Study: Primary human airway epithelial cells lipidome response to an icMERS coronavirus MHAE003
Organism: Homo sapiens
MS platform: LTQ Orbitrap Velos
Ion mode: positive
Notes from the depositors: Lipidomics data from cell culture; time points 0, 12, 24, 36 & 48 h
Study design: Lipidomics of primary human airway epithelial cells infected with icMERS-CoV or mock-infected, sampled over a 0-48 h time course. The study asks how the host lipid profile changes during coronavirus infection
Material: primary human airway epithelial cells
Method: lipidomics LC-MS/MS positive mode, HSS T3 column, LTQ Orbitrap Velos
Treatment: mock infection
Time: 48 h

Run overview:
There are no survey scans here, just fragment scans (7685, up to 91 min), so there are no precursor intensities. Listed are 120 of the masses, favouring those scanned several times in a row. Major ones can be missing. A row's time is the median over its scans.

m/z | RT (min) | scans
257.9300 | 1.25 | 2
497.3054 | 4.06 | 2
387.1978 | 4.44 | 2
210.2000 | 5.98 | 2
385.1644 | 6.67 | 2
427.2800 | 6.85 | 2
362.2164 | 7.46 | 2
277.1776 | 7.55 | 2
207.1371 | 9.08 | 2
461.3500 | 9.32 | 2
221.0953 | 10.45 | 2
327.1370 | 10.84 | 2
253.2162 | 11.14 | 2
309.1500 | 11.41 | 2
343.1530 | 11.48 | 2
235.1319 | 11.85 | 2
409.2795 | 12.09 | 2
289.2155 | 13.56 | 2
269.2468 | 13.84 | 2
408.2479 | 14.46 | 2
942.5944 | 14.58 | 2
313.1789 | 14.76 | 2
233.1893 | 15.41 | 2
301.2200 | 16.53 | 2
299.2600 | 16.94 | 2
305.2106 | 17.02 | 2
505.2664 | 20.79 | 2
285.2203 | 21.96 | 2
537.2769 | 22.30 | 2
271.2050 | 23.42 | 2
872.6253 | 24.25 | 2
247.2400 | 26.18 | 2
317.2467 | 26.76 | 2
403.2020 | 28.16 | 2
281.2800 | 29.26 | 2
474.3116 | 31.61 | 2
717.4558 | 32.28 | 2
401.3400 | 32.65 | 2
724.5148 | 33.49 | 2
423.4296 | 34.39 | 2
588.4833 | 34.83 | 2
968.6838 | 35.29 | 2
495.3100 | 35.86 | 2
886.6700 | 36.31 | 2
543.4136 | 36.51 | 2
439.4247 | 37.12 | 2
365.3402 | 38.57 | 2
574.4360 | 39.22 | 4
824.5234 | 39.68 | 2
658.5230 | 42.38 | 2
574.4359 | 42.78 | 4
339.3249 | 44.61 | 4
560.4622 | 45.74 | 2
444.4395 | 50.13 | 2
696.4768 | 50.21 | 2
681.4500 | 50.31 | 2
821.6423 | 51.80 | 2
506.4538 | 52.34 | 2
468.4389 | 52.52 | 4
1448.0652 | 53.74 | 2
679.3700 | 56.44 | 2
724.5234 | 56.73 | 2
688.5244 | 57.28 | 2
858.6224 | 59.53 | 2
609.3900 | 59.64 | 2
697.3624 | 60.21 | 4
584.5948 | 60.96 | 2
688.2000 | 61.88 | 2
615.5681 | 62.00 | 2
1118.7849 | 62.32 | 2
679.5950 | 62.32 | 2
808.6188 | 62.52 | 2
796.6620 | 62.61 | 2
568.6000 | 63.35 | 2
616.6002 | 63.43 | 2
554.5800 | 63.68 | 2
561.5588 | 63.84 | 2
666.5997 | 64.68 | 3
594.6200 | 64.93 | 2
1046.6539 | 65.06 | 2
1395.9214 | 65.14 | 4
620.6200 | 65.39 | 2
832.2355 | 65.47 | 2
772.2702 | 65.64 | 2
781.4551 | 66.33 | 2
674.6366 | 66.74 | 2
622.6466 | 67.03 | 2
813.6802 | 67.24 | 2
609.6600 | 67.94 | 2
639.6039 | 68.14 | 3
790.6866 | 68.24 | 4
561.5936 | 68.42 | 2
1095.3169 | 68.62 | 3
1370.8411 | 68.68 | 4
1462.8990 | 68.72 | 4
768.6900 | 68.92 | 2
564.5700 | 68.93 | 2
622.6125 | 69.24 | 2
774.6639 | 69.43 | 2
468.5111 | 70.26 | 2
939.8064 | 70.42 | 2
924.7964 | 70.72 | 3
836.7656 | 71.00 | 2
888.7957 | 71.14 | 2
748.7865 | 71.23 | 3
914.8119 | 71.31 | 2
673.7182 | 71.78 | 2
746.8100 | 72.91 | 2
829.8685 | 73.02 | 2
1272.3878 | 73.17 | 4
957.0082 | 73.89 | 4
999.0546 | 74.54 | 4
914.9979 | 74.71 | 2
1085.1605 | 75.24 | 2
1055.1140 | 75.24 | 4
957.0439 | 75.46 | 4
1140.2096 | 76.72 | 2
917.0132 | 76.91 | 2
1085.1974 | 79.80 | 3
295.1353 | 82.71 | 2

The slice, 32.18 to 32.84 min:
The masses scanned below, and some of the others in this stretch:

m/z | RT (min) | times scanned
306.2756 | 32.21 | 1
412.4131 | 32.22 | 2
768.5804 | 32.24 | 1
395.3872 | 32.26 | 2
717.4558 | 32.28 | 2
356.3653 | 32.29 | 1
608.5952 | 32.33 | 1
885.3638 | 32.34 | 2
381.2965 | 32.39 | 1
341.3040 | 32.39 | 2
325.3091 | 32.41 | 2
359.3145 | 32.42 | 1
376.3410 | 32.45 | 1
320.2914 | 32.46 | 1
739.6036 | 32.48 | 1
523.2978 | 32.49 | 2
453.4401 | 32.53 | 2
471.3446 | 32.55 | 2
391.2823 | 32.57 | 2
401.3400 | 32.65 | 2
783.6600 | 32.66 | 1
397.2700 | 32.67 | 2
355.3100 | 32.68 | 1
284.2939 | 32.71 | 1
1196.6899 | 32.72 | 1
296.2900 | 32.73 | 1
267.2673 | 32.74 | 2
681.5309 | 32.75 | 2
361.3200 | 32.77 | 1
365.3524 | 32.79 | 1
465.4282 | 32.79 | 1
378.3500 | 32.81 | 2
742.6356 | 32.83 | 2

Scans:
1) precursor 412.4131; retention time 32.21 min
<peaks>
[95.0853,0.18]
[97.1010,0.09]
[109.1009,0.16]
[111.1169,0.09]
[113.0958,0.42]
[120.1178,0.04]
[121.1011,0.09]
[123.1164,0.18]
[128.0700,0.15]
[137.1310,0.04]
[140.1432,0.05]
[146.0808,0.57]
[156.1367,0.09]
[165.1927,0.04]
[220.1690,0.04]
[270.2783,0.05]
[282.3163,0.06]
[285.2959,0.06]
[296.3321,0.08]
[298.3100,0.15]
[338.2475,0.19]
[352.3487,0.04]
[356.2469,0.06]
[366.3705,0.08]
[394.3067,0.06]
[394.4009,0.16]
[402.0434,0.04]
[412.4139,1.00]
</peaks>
Ion formula probably C26H54NO2+.
Peaks: 412.4139 = C26H54NO2+ (precursor); 394.4009 = C26H52NO+ loss of H2O; 366.3705 = C24H48NO+ loss of C2H6O; 298.3100 = C19H40NO+; 296.3321 = C20H42N+; 282.3163 = C19H40N+; 270.2783 = C17H36NO+; 140.1432 = C9H18N+; 123.1164 = C9H15+; 121.1011 = C9H13+; 113.0958 = C7H13O+; 111.1169 = C8H15+; 109.1009 = C8H13+; 97.1010 = C7H13+; 95.0853 = C7H11+

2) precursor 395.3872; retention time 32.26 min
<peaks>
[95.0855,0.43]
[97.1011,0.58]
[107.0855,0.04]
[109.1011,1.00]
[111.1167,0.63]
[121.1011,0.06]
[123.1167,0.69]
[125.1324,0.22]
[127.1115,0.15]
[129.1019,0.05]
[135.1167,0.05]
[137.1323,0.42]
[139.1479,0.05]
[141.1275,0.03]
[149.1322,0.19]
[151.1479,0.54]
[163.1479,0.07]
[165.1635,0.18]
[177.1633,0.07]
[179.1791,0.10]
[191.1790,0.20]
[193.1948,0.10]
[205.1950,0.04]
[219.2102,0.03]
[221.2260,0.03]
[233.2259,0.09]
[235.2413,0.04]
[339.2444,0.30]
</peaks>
Ion C26H51O2+, likely [M+H]+ of C26H50O2; structure open.
Peaks: 193.1948 = C14H25+; 191.1790 = C14H23+; 179.1791 = C13H23+; 177.1633 = C13H21+; 165.1635 = C12H21+; 163.1479 = C12H19+; 151.1479 = C11H19+; 149.1322 = C11H17+; 139.1479 = C10H19+; 137.1323 = C10H17+; 135.1167 = C10H15+; 127.1115 = C8H15O+; 125.1324 = C9H17+; 123.1167 = C9H15+; 121.1011 = C9H13+; 111.1167 = C8H15+; 109.1011 = C8H13+; 107.0855 = C8H11+; 97.1011 = C7H13+; 95.0855 = C7H11+

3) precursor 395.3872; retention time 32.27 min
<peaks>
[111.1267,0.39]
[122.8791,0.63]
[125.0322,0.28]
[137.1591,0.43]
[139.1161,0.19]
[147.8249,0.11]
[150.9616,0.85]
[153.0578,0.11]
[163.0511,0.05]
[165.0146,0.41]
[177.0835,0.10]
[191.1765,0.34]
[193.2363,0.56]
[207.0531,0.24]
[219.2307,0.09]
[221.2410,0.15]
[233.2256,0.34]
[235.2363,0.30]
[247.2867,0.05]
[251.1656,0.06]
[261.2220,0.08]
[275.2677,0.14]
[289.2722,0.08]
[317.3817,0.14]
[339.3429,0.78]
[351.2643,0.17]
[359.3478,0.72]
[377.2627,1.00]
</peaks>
Ion formula C26H51O2+; adduct and structure open. A better scan would help confirm this. Much of the strong signal is not assigned to this ion.

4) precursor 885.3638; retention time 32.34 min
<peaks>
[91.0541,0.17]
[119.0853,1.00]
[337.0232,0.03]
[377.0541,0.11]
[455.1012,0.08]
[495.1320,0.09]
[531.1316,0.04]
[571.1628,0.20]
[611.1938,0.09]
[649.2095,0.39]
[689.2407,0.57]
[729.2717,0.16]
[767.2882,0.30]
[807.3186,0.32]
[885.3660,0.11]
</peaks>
Tentatively CC(C)(c1ccccc1)c1ccc(OP2(=O)OCC3(CO2)COP(=O)(Oc2ccc(C(C)(C)c4ccccc4)cc2C(C)(C)c2ccccc2)OC3)c(C(C)(C)c2ccccc2)c1 (C53H58O8P2, [M+H]+).
Peaks: 885.3660 = C53H59O8P2+ (precursor); 807.3186 = C47H53O8P2+ loss of C6H6; 729.2717 = C41H47O8P2+; 119.0853 = C9H11+; 91.0541 = C7H7+
Possible structures for C53H58O8P2 [M+H]+ (probability): CC(C)(c1ccccc1)c1ccc(OP2(=O)OCC3(CO2)COP(=O)(Oc2ccc(C(C)(C)c4ccccc4)cc2C(C)(C)c2ccccc2)OC3)c(C(C)(C)c2ccccc2)c1: 56%; not listed: 44%

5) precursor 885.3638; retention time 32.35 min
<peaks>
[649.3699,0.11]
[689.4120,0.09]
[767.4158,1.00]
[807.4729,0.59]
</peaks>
Ion formula probably C53H59O8P2+. A better scan would help confirm this. Much of the strong signal is not assigned to this ion.

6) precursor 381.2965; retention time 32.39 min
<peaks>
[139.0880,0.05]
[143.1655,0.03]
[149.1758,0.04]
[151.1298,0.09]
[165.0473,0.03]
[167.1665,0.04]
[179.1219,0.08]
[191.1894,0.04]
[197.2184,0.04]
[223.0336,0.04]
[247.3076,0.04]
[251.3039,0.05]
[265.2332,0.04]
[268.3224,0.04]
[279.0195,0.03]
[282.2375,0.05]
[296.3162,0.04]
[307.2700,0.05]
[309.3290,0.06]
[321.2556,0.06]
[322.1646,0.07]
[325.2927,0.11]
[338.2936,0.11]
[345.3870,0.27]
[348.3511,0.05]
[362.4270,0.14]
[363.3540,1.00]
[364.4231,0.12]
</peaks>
Ion formula probably C21H42NaO4+. A better scan would help confirm this. Much of the strong signal is not assigned to this ion.

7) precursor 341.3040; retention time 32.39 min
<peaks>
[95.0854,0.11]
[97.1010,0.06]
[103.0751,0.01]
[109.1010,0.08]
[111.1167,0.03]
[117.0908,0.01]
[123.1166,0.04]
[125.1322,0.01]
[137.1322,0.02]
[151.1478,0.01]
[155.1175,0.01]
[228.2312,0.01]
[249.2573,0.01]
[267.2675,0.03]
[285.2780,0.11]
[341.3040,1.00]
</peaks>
Likely the lipid MG 18:0 (C21H42O4, [M+H-H2O]+).
Peaks: 341.3040 = C21H41O3+ (precursor); 285.2780 = C18H37O2+ loss of C3H4O; 267.2675 = C18H35O+ loss of C3H6O2; 249.2573 = C18H33+ loss of C3H8O3; 151.1478 = C11H19+; 137.1322 = C10H17+; 125.1322 = C9H17+; 123.1166 = C9H15+; 117.0908 = C6H13O2+; 111.1167 = C8H15+; 109.1010 = C8H13+; 103.0751 = C5H11O2+; 97.1010 = C7H13+; 95.0854 = C7H11+

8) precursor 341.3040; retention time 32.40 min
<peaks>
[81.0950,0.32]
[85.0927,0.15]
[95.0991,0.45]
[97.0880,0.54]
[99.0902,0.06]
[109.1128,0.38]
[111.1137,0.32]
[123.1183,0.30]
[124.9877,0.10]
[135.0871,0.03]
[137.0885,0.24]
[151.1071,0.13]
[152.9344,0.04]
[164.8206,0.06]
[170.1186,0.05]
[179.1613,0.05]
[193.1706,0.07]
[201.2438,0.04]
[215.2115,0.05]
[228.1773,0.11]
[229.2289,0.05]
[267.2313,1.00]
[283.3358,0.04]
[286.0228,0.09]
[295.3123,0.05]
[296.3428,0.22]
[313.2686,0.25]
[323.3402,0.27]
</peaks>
Ion formula probably C21H41O3+. Much of the strong signal is not assigned to this ion.

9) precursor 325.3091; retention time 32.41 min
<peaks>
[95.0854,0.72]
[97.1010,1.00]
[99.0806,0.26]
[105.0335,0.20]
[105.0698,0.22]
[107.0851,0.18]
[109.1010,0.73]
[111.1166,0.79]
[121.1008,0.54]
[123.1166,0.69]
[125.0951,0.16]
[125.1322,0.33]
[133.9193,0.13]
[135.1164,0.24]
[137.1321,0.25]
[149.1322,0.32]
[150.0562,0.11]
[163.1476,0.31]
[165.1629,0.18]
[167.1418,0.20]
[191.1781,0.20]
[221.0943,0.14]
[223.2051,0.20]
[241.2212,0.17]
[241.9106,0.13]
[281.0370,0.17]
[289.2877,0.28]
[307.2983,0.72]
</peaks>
Ion C21H41O2+, likely [M+H]+ of C21H40O2; structure open.
Peaks: 307.2983 = C21H39O+ loss of H2O; 289.2877 = C21H37+ loss of 2 H2O; 223.2051 = C15H27O+; 167.1418 = C11H19O+; 165.1629 = C12H21+; 163.1476 = C12H19+; 149.1322 = C11H17+; 137.1321 = C10H17+; 135.1164 = C10H15+; 125.1322 = C9H17+; 125.0951 = C8H13O+; 123.1166 = C9H15+; 121.1008 = C9H13+; 111.1166 = C8H15+; 109.1010 = C8H13+; 107.0851 = C8H11+; 105.0698 = C8H9+; 99.0806 = C6H11O+; 97.1010 = C7H13+; 95.0854 = C7H11+

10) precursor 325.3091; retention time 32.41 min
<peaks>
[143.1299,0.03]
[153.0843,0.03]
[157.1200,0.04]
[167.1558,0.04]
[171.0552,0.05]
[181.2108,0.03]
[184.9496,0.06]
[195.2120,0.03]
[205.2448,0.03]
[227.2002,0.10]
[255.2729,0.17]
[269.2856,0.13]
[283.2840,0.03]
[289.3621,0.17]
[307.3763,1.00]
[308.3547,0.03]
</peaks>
Ion formula C21H41O2+; adduct and structure open. A better scan would help confirm this. Much of the strong signal is not assigned to this ion.

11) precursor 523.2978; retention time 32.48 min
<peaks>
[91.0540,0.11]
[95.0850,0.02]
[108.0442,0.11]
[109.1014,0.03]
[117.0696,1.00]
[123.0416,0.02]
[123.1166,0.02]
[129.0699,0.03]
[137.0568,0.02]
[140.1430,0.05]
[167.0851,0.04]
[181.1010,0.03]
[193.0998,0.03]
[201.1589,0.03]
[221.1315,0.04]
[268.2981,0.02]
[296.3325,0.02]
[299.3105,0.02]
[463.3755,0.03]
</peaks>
Fragments with one fitting formula: 140.1430 C9H18N+, 117.0696 C9H9+, 91.0540 C7H7+. No formula scored well. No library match.

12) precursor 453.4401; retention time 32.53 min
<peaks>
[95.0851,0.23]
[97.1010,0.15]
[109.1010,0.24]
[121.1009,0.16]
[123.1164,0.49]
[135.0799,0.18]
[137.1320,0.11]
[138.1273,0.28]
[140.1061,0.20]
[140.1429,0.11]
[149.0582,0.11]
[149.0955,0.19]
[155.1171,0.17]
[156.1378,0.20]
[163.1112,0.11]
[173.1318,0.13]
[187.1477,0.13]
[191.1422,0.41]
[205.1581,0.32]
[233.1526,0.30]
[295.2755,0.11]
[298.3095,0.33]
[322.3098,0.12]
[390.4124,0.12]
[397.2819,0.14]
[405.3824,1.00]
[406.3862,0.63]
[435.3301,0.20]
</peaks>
Fragments with one fitting formula: 173.1318 C13H17+, 140.1429 C9H18N+, 138.1273 C9H16N+, 137.1320 C10H17+, 123.1164 C9H15+, 121.1009 C9H13+, 109.1010 C8H13+, 97.1010 C7H13+, 95.0851 C7H11+. No formula scored well. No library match.

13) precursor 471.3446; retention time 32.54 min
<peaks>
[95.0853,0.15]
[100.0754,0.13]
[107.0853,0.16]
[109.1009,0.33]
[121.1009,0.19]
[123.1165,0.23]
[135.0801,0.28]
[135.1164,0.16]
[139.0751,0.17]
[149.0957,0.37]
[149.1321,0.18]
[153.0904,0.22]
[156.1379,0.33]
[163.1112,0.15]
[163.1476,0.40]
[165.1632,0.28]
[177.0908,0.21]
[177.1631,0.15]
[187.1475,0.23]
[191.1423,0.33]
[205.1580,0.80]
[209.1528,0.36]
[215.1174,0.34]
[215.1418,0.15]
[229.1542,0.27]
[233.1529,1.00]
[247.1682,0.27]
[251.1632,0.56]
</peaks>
Ion C30H47O4+, likely [M+H]+ of C30H46O4; structure open.
Peaks: 251.1632 = C15H23O3+; 247.1682 = C16H23O2+; 233.1529 = C15H21O2+; 215.1418 = C15H19O+; 209.1528 = C13H21O2+; 205.1580 = C14H21O+; 191.1423 = C13H19O+; 187.1475 = C14H19+; 177.1631 = C13H21+; 177.0908 = C11H13O2+; 165.1632 = C12H21+; 163.1476 = C12H19+; 163.1112 = C11H15O+; 153.0904 = C9H13O2+; 149.1321 = C11H17+; 149.0957 = C10H13O+; 139.0751 = C8H11O2+; 135.1164 = C10H15+; 135.0801 = C9H11O+; 123.1165 = C9H15+; 121.1009 = C9H13+; 109.1009 = C8H13+; 107.0853 = C8H11+; 95.0853 = C7H11+

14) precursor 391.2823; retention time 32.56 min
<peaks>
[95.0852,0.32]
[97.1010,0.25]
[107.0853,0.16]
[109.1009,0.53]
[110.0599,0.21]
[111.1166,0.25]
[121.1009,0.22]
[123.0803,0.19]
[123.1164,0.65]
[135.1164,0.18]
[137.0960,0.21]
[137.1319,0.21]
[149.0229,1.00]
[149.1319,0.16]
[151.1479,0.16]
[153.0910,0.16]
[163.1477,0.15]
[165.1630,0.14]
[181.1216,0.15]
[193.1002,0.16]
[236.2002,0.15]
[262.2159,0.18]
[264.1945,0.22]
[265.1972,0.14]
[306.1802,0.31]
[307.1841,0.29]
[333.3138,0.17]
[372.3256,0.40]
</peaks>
Ion formula probably C24H39O4+.
Peaks: 306.1802 = C18H26O4+•; 193.1002 = C15H13+; 181.1216 = C11H17O2+; 165.1630 = C12H21+; 163.1477 = C12H19+; 153.0910 = C9H13O2+; 151.1479 = C11H19+; 149.1319 = C11H17+; 149.0229 = C8H5O3+; 137.1319 = C10H17+; 137.0960 = C9H13O+; 135.1164 = C10H15+; 123.1164 = C9H15+; 123.0803 = C8H11O+; 121.1009 = C9H13+; 111.1166 = C8H15+; 109.1009 = C8H13+; 107.0853 = C8H11+; 97.1010 = C7H13+; 95.0852 = C7H11+

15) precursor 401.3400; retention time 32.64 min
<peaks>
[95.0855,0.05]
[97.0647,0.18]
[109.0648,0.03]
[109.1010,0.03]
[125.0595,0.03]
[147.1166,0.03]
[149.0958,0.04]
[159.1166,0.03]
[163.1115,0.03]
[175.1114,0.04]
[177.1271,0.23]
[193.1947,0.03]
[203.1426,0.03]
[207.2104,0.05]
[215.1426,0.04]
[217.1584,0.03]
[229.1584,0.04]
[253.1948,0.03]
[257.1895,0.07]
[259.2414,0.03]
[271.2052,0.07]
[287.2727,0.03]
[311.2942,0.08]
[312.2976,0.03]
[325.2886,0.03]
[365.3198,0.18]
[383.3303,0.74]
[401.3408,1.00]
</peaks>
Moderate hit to 7-alpha-hydroxy-4-cholesten-3-one, CC(C)CCCC(C)C1CCC2C3C(O)CC4=CC(=O)CCC4(C)C3CCC12C; C27H44O2 as [M+H]+. The formula is firmer than the structure. Could also be 7alpha-Hydroxy-4-cholesten-3-one (CC(C)CCCC(C)C1CCC2C3C(O)C=C4CC(=O)CCC4(C)C3CCC12C).
Peaks: 401.3408 = C27H45O2+ (precursor); 383.3303 = C27H43O+ loss of H2O; 365.3198 = C27H41+ loss of 2 H2O; 325.2886 = C24H37+ loss of C3H8O2; 287.2727 = C21H35+; 271.2052 = C19H27O+; 257.1895 = C18H25O+; 229.1584 = C16H21O+; 217.1584 = C15H21O+; 207.2104 = C15H27+; 203.1426 = C14H19O+; 193.1947 = C14H25+; 177.1271 = C12H17O+; 175.1114 = C12H15O+; 163.1115 = C11H15O+; 149.0958 = C10H13O+; 125.0595 = C7H9O2+; 109.1010 = C8H13+; 97.0647 = C6H9O+; 95.0855 = C7H11+

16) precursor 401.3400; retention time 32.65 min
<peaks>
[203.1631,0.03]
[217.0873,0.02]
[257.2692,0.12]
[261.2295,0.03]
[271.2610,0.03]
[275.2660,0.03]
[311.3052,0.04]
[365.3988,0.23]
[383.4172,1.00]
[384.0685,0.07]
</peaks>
Ion formula probably C27H45O2+. A better scan would help confirm this. Much of the strong signal is not assigned to this ion.

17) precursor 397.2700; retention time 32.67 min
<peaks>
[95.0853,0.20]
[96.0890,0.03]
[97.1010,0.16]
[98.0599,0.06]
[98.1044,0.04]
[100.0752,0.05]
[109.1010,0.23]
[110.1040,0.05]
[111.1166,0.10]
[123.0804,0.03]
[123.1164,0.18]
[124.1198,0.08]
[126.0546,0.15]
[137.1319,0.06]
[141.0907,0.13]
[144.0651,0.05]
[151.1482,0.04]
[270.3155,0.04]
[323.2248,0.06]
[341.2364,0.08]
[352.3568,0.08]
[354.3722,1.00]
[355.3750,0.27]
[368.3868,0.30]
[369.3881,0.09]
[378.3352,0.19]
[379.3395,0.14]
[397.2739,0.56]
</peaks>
Fragments with one fitting formula: 144.0651 C6H10NO3+, 137.1319 C10H17+, 123.1164 C9H15+, 111.1166 C8H15+, 109.1010 C8H13+, 97.1010 C7H13+, 95.0853 C7H11+. No formula scored well. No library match.

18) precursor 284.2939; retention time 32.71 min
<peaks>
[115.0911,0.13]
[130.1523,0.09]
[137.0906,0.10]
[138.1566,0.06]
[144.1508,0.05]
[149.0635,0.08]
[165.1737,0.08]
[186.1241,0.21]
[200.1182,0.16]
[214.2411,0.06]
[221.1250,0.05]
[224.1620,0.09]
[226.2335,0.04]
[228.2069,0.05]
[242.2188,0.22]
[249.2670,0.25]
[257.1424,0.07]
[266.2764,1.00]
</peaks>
Ion formula probably C18H38NO+. Much of the strong signal is not assigned to this ion.

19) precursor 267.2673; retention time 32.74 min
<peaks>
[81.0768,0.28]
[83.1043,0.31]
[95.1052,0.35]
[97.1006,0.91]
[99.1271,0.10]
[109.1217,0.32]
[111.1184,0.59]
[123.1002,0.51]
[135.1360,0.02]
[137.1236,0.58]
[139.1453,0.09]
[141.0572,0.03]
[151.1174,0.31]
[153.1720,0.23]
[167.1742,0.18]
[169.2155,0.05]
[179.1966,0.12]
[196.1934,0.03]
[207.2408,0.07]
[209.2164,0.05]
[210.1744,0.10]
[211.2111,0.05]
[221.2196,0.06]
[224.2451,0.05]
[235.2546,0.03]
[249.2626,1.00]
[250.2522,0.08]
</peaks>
Ion C18H35O+, likely [M+H]+ of C18H34O; structure open. Much of the strong signal is not assigned to this ion.

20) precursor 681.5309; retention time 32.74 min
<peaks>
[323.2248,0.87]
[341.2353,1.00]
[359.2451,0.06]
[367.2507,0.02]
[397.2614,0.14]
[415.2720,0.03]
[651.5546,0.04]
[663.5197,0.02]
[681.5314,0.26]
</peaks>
Ranked ion formulas (unconfirmed): C37H79O6P2+, score 0.51; C39H74N2O5P+, score 0.20. Top candidate: [M+H]+ of C37H78O6P2. If C37H79O6P2+: assigned product ions: 397.2614 C19H43O4P2+, 359.2451 C16H41O4P2+, 341.2353 C16H39O3P2+. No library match.

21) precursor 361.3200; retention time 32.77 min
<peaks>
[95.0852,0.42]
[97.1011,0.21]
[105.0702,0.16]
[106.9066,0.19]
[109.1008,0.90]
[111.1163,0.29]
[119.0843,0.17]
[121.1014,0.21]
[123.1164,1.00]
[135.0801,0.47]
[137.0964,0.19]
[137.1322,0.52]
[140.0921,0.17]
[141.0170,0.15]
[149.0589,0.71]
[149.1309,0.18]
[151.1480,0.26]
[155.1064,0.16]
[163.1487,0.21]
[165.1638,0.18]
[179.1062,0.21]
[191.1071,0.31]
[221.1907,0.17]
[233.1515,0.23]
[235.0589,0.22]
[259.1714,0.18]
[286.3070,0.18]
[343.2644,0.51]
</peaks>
Fragments with one fitting formula: 165.1638 C12H21+, 163.1487 C12H19+, 151.1480 C11H19+, 140.0921 C5H10N5+, 137.1322 C10H17+, 137.0964 C9H13O+, 123.1164 C9H15+, 121.1014 C9H13+, 111.1163 C8H15+, 109.1008 C8H13+, 105.0702 C8H9+, 97.1011 C7H13+, 95.0852 C7H11+. No formula scored well. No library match.

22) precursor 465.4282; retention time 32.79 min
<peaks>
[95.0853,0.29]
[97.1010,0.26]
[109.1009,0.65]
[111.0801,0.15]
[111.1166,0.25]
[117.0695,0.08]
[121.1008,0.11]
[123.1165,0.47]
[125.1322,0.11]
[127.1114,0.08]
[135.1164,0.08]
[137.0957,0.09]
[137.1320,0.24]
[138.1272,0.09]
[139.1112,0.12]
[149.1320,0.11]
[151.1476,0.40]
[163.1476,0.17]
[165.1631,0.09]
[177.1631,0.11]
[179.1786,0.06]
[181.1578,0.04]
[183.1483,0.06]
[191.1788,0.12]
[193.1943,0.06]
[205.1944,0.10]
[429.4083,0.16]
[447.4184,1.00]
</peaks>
Ion formula C30H57O3+; adduct and structure open.
Peaks: 447.4184 = C30H55O2+ loss of H2O; 429.4083 = C30H53O+ loss of 2 H2O; 205.1944 = C15H25+; 193.1943 = C14H25+; 191.1788 = C14H23+; 181.1578 = C12H21O+; 179.1786 = C13H23+; 177.1631 = C13H21+; 165.1631 = C12H21+; 163.1476 = C12H19+; 151.1476 = C11H19+; 149.1320 = C11H17+; 139.1112 = C9H15O+; 137.1320 = C10H17+; 137.0957 = C9H13O+; 135.1164 = C10H15+; 127.1114 = C8H15O+; 125.1322 = C9H17+; 123.1165 = C9H15+; 121.1008 = C9H13+; 117.0695 = C9H9+; 111.1166 = C8H15+; 111.0801 = C7H11O+; 109.1009 = C8H13+; 97.1010 = C7H13+; 95.0853 = C7H11+

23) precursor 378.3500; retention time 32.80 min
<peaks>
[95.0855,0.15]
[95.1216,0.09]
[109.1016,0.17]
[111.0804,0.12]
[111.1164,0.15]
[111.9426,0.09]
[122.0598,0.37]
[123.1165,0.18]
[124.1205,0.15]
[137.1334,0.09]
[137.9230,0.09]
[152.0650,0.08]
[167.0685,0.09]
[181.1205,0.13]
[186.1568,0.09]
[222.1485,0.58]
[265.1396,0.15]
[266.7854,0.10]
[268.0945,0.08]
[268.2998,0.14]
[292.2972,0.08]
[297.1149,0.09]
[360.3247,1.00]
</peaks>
Fragments with one fitting formula: 123.1165 C9H15+, 111.1164 C8H15+, 109.1016 C8H13+, 95.0855 C7H11+. No formula scored well. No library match.

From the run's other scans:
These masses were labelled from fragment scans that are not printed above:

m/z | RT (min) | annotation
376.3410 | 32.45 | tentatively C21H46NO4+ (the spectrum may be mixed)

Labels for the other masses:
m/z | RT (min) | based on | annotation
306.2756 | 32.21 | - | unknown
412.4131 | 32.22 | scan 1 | tentatively C26H54NO2+
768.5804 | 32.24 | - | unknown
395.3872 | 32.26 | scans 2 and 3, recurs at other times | probably C26H50O2 [M+H]+ (perhaps background, or a peak's tail)
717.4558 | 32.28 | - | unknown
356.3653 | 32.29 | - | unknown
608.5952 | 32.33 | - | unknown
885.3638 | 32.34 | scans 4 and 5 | tentatively CC(C)(c1ccccc1)c1ccc(OP2(=O)OCC3(CO2)COP(=O)(Oc2ccc(C(C)(C)c4ccccc4)cc2C(C)(C)c2ccccc2)OC3)c(C(C)(C)c2ccccc2)c1, C53H58O8P2 [M+H]+, usually a lab contaminant
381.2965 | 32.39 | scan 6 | tentatively C21H42NaO4+ (the spectrum may be mixed)
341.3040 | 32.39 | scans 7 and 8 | likely MG 18:0, C21H42O4 [M+H-H2O]+
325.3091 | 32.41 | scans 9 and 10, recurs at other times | probably C21H40O2 [M+H]+ (perhaps background, or a peak's tail)
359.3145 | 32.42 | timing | probably [M+H]+ of the molecule that gives 341.3040 (likely MG 18:0)
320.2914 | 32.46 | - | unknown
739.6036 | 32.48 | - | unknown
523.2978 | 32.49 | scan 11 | unknown
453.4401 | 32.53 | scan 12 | unknown
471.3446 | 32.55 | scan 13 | probably C30H46O4 [M+H]+
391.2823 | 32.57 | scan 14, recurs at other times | tentatively C24H39O4+ (perhaps background, or a peak's tail)
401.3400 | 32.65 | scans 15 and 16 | tentatively 7-alpha-hydroxy-4-cholesten-3-one or an isomer, C27H44O2 [M+H]+
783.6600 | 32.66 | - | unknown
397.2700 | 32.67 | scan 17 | unknown
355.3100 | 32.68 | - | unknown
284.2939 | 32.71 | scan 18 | tentatively C18H38NO+ (the spectrum may be mixed)
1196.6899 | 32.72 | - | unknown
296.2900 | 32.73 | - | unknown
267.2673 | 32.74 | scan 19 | probably C18H34O [M+H]+ (the spectrum may be mixed)
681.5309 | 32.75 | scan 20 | unknown
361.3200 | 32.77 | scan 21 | unknown
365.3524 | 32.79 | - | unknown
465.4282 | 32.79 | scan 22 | C30H57O3+
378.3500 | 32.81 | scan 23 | unknown
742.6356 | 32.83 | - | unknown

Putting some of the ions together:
- At 32.39 min, 2 masses probably come from one molecule, likely MG 18:0 (C21H42O4): 341.3040 [M+H-H2O]+ and 359.3145 [M+H]+.